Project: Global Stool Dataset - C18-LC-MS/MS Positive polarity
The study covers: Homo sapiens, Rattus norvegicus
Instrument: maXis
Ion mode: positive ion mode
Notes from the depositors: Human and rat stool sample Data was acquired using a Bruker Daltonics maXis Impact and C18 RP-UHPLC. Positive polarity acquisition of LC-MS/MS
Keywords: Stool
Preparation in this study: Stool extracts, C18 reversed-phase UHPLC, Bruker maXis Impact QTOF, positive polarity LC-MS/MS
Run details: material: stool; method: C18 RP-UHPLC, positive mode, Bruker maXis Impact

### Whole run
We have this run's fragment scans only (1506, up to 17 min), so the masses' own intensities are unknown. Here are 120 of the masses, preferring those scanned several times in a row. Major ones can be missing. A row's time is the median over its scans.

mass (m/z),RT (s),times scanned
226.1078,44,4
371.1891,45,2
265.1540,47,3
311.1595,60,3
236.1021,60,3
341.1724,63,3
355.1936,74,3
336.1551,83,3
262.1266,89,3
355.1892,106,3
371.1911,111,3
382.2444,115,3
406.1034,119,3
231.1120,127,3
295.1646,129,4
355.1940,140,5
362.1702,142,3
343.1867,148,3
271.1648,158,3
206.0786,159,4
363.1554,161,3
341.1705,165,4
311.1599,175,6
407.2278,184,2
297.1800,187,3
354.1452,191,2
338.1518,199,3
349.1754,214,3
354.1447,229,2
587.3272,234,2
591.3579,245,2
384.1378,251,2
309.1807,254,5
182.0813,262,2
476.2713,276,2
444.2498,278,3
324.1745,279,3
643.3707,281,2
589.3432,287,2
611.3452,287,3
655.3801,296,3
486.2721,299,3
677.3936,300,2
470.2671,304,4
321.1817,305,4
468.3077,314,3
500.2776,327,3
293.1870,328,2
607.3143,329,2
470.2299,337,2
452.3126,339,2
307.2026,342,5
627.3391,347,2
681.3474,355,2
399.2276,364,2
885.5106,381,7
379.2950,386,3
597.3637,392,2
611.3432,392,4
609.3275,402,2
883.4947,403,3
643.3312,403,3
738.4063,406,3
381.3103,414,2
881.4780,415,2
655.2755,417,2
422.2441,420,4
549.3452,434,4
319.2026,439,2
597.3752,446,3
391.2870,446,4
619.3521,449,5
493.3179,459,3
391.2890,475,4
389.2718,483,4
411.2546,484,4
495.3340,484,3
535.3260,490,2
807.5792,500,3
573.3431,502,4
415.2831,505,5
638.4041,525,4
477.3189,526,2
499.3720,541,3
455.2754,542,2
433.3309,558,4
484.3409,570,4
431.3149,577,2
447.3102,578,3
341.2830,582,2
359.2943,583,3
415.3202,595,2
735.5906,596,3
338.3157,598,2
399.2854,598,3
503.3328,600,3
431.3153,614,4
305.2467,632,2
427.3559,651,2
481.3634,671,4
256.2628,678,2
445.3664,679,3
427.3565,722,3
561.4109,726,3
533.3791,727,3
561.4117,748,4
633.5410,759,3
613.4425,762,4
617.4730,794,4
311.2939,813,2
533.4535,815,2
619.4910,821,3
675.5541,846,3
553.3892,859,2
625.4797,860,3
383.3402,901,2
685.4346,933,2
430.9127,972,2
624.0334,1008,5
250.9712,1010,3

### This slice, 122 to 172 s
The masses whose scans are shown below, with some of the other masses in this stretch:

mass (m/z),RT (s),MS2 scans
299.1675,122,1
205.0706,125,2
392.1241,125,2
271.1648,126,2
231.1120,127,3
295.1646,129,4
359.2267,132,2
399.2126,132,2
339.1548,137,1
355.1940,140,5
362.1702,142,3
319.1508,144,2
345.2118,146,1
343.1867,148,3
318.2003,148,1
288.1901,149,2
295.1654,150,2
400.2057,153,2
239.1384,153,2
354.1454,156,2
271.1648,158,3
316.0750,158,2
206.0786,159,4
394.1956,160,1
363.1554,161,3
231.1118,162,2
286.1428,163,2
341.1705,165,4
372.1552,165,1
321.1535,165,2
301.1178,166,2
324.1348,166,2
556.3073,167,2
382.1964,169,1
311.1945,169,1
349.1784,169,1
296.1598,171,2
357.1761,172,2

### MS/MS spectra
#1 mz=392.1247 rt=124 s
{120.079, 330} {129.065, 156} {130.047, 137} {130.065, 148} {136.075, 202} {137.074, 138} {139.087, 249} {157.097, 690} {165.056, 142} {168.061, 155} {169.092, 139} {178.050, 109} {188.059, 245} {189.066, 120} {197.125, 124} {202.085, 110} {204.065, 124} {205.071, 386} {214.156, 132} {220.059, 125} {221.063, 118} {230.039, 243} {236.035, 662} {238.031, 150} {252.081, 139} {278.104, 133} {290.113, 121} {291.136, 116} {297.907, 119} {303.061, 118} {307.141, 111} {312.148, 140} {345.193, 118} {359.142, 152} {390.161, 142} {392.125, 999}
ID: Fragments with one fitting formula: 130.065 C9H8N+. Often a marker: 130.065 (indole methylene); isomers are possible.

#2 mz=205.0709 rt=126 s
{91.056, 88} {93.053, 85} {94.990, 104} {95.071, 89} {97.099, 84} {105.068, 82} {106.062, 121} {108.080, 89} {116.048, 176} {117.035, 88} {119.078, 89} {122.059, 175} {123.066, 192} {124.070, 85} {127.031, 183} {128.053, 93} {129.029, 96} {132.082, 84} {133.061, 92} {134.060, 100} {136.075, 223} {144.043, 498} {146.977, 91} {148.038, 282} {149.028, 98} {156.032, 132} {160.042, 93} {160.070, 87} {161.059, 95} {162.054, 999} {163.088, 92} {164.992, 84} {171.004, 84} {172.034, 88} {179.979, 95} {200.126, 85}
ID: Ion formula probably C8H13O6+. The call may need more than this one scan.

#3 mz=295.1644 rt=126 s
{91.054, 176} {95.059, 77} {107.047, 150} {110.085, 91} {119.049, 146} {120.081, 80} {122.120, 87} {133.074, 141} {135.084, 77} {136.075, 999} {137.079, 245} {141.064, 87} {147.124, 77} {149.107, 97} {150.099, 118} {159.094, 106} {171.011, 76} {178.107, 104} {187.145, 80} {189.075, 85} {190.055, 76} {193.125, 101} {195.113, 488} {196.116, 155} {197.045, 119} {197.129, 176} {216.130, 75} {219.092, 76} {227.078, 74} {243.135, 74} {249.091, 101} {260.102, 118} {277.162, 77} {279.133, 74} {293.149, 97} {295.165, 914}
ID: Fragments: 195.113 C10H15N2O2+, 136.075 C8H10NO+, 91.054 C7H7+. Ion C15H23N2O4+, likely [M+H]+ of C15H22N2O4; structure open. Estimated probability 0.81. Class: Carboxylic acids and derivatives.

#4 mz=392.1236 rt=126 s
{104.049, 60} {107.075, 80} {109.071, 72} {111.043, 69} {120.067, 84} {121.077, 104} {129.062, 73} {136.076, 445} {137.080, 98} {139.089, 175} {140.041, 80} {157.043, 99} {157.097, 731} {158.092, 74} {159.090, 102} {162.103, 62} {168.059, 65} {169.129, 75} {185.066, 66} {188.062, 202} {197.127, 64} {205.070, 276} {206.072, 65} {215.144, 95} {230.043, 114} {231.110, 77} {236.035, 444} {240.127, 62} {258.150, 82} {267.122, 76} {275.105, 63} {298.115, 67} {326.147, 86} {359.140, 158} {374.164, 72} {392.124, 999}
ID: Tentative formulas, best first: C16H21F3N3O3S+ 0.21.

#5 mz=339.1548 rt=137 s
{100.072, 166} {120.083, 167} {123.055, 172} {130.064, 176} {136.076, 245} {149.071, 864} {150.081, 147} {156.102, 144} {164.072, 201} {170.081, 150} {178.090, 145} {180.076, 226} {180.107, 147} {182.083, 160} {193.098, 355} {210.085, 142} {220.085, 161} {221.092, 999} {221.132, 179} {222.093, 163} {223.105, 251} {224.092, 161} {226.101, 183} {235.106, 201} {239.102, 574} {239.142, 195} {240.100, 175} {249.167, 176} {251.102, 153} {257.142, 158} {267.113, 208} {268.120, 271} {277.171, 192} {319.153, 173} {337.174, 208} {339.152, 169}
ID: Neutral losses: C6H10O4 to 193.098, C8H13NO5 to 136.076.

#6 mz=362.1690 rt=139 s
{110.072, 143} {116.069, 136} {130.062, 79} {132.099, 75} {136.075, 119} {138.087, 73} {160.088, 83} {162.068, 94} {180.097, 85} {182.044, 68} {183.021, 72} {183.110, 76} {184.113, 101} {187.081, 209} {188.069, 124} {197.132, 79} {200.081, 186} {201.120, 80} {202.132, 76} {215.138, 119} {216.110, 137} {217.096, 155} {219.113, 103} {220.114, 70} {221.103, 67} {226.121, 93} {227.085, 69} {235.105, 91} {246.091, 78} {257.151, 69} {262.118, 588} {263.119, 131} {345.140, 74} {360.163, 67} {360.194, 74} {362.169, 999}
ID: Neutral losses: NH3 to 345.140, C6H10O4 to 216.110.

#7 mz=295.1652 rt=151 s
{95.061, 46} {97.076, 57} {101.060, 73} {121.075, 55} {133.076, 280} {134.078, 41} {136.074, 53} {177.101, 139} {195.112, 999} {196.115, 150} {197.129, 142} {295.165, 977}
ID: Fragment formulas: 197.129 C10H17N2O2+, 195.112 C10H15N2O2+, 133.076 C8H9N2+. Ion formula probably C15H23N2O4+. Estimated probability 0.61.

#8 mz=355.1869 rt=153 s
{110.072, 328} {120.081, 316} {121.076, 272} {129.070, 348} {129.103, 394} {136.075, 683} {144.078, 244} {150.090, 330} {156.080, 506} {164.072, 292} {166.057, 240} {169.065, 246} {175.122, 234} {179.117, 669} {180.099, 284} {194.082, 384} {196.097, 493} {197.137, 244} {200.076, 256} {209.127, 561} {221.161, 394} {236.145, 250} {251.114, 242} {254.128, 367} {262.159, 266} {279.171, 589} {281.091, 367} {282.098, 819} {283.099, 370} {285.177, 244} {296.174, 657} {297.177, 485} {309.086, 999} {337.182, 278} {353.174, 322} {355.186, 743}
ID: Neutral losses: C6H10O4 to 209.127, C6H12O6 to 175.122. Fragments with one fitting formula: 129.070 C10H9+, 120.081 C8H10N+. Often a marker: 120.081 (phenylalanine immonium); isomers are possible.

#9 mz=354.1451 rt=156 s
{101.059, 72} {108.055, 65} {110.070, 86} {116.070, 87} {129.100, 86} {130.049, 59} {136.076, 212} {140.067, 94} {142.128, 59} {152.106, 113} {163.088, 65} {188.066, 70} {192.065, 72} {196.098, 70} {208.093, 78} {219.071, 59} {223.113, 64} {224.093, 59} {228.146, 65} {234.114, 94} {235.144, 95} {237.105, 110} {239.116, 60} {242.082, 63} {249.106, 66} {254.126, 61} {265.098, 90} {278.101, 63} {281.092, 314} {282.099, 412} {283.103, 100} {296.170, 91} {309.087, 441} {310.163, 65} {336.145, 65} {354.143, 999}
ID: Neutral losses: C2H7N to 309.087. Assigned ions: 309.087 C17H13N2O4+, 281.092 C16H13N2O3+, 265.098 C16H13N2O2+, 152.106 C9H14NO+, 136.076 C8H10NO+, 116.070 C5H10NO2+. Ion C19H20N3O4+, likely [M+H]+ of C19H19N3O4; structure open. Estimated probability 0.76.
Chance of each structure for C19H19N3O4 [M+H]+:
  0.05 CN(C)C(=O)Cc1c(-c2ccc(C(=O)O)cc2)nc2ccc(CO)cn12 (in silico)
  0.05 Cc1ccc(-c2nc3ccc(C(=O)O)cn3c2CC(=O)N(C)C)cc1O (in silico)
  0.03 CN(C)C(=O)Cc1c(-c2ccc(CO)cc2)nc2ccc(C(=O)O)cn12 (in silico)
  0.87 something else

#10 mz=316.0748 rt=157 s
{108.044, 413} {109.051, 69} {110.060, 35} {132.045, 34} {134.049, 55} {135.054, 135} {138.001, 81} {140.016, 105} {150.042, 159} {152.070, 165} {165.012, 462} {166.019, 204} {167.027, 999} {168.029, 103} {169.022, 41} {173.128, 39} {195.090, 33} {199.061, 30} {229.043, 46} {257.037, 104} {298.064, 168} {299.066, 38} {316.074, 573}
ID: Neutral losses: H2O to 298.064. Assigned product ions: 298.064 C15H12N3O2S+, 167.027 C7H7N2OS+, 165.012 C7H5N2OS+, 152.070 C8H10NO2+, 135.054 C7H7N2O+, 108.044 C6H6NO+. Ion C15H14N3O3S+, likely [M+H]+ of C15H13N3O3S; structure open. Estimated probability 0.83.

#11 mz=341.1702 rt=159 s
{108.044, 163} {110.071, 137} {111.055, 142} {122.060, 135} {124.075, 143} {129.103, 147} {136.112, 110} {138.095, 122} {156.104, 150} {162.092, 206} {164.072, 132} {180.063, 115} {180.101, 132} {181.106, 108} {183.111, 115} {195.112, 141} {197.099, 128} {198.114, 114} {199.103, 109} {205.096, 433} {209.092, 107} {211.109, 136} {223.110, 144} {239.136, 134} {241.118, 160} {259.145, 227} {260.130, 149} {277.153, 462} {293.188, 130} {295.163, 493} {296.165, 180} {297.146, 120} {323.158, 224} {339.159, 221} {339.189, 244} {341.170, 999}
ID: Neutral losses: H2O to 323.158, CH2O2 to 295.163, CH2O2 + H2O to 277.153, C6H10O4 to 195.112. Assigned product ions: 323.158 C16H23N2O5+, 295.163 C15H23N2O4+, 277.153 C15H21N2O3+, 259.145 C15H19N2O2+, 205.096 C11H13N2O2+, 162.092 C10H12NO+. Ion formula probably C16H25N2O6+. Estimated probability 0.78.
Chance of each structure for C16H24N2O6 [M+H]+:
  0.14 CC(C)C1C(=O)N2CCCC2C2(O)OC(C(=O)O)(C(C)C)C(=O)N12
  0.09 CCOC(=O)C1(C)OC2(O)C3CCCN3C(=O)C(C(C)C)N2C1=O
  0.77 something else

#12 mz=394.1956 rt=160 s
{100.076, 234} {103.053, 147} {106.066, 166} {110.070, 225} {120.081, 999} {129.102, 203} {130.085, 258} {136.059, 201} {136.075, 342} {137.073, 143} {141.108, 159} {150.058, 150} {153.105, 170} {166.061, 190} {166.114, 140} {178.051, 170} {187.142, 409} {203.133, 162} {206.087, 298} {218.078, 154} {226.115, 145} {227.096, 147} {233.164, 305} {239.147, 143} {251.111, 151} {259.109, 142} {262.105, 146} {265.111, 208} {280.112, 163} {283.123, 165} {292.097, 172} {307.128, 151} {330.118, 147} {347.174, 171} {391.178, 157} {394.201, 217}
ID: Ion C19H28N3O6+, likely [M+H]+ of C19H27N3O6; structure open. This scan alone may not settle the call. Estimated probability 0.84.
Chance of each structure for C19H27N3O6 [M+H]+:
  0.06 Leu-Phe-Asp, CC(C)CC(N)C(=O)NC(Cc1ccccc1)C(=O)NC(CC(=O)O)C(=O)O
  0.04 Phe-Leu-Asp, CC(C)CC(NC(=O)C(N)Cc1ccccc1)C(=O)NC(CC(=O)O)C(=O)O
  0.03 Phe-Glu-Val, CC(C)C(NC(=O)C(CCC(=O)O)NC(=O)C(N)Cc1ccccc1)C(=O)O
  0.03 Phe-Ile-Asp, CCC(C)C(NC(=O)C(N)Cc1ccccc1)C(=O)NC(CC(=O)O)C(=O)O
  0.84 something else

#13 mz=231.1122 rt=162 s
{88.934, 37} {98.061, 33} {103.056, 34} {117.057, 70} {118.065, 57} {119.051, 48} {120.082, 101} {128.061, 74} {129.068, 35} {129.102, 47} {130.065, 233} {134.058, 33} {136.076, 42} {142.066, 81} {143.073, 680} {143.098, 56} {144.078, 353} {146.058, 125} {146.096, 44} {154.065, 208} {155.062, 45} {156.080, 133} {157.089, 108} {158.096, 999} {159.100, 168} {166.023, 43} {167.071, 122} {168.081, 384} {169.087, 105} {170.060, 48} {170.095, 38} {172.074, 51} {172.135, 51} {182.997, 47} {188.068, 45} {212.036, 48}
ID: Fragment formulas: 168.081 C12H10N+, 158.096 C11H12N+, 130.065 C9H8N+. [M+H]+ of C13H14N2O2. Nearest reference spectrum Tetrahydroharman-3-carboxylic acid, CC1NC(C(=O)O)Cc2c1[nH]c1ccccc21; the fit is partial, so an isomer is as likely.

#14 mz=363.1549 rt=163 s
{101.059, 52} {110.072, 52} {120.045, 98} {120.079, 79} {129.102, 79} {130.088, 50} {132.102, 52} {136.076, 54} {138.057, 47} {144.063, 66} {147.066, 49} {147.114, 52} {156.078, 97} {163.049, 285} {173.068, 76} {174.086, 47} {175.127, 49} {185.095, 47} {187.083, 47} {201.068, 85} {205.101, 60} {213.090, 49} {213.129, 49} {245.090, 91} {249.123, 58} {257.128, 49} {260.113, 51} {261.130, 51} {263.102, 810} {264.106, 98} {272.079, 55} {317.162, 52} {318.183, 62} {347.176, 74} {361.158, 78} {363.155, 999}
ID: Fragment formulas: 263.102 C13H15N2O4+, 245.090 C13H13N2O3+, 205.101 C16H13+, 163.049 C8H7N2O2+, 129.102 C6H13N2O+, 120.045 C7H6NO+. Ion formula probably C18H23N2O6+. Estimated probability 0.58.
Chance of each structure for C18H22N2O6 [M+H]+:
  0.49 CC(C)(C)OC(=O)NC(Cc1ccccc1)C(=O)ON1C(=O)CCC1=O
  0.51 something else

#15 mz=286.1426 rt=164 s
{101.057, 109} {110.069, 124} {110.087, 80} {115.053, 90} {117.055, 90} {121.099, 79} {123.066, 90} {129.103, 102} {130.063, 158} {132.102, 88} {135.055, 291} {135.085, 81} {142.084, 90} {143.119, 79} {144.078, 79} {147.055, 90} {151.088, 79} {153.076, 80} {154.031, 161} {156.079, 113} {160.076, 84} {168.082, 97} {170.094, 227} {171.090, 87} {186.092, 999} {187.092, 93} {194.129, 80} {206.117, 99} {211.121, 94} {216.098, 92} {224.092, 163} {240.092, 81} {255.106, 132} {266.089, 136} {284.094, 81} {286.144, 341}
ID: Fragment formulas: 206.117 C12H16NO2+, 186.092 C12H12NO+, 156.079 C11H10N+, 117.055 C5H9O3+. Ion formula probably C17H20NO3+. Estimated probability 0.53.

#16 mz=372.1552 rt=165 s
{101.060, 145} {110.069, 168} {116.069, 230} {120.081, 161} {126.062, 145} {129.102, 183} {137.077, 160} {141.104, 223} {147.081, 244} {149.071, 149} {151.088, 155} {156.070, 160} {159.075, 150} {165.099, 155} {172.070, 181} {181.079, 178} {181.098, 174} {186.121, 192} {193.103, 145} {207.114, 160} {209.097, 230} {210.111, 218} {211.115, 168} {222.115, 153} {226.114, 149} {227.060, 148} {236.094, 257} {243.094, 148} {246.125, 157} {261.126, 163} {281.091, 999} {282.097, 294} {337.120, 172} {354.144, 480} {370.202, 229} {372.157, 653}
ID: Neutral losses: H2O to 354.144, H2O + NH3 to 337.120, C3H9NO2 to 281.091. Fragments with one fitting formula: 172.070 C6H10N3O3+, 120.081 C8H10N+, 116.069 C5H10NO2+. Often a marker: 120.081 (phenylalanine immonium); isomers are possible.

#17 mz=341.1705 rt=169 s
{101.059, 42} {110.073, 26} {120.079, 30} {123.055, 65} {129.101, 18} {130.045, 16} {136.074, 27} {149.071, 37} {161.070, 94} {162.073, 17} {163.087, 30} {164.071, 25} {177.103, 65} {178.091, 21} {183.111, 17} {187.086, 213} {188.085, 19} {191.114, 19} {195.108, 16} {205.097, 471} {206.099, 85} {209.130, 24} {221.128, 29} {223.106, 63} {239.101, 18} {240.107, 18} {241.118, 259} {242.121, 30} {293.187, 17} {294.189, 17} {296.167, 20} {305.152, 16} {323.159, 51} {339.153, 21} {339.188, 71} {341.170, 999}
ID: Neutral losses: H2O to 323.159. Peaks explained: 241.118 C11H17N2O4+, 205.097 C11H13N2O2+, 187.086 C11H11N2O+, 161.070 C9H9N2O+. Ion C16H25N2O6+, likely [M+H]+ of C16H24N2O6; structure open. Estimated probability 0.87.

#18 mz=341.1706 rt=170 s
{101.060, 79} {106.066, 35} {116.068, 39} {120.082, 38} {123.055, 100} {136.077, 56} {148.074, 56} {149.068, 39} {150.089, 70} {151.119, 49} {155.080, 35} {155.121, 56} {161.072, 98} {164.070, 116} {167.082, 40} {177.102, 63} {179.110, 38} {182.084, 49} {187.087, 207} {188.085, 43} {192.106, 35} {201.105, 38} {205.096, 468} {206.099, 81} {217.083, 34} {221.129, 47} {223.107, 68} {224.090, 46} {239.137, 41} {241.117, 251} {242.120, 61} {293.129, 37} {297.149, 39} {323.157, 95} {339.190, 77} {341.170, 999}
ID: Neutral losses: H2O to 323.157. Peaks explained: 241.117 C11H17N2O4+, 205.096 C11H13N2O2+, 187.087 C11H11N2O+, 164.070 C9H10NO2+. Ion C16H25N2O6+, likely [M+H]+ of C16H24N2O6; structure open. Estimated probability 0.84.

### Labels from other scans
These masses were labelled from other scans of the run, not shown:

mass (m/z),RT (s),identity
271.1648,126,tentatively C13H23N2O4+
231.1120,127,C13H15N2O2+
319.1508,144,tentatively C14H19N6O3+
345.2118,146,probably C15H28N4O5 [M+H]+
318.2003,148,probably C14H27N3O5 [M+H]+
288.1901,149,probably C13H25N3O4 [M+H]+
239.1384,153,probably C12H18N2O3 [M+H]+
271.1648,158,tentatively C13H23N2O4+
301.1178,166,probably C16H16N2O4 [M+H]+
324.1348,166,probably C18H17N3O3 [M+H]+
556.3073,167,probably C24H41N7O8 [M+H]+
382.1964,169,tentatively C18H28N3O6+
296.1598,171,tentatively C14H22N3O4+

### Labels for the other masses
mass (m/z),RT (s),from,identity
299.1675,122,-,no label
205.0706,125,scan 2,tentatively C8H13O6+
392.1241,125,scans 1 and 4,no label
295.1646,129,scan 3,probably C15H22N2O4 [M+H]+
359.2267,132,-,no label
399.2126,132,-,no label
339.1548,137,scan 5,no label
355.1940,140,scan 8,no label
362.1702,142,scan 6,no label
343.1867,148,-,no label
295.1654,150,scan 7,tentatively C15H23N2O4+
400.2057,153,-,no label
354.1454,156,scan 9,probably C19H19N3O4 [M+H]+
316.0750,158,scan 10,probably C15H13N3O3S [M+H]+
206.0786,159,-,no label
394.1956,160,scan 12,probably C19H27N3O6 [M+H]+
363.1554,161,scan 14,tentatively C18H23N2O6+
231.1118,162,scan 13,"tentatively Tetrahydroharman-3-carboxylic acid or an isomer, C13H14N2O2 [M+H]+"
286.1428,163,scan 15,tentatively C17H20NO3+
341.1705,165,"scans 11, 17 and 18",probably C16H24N2O6 [M+H]+
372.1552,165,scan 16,no label
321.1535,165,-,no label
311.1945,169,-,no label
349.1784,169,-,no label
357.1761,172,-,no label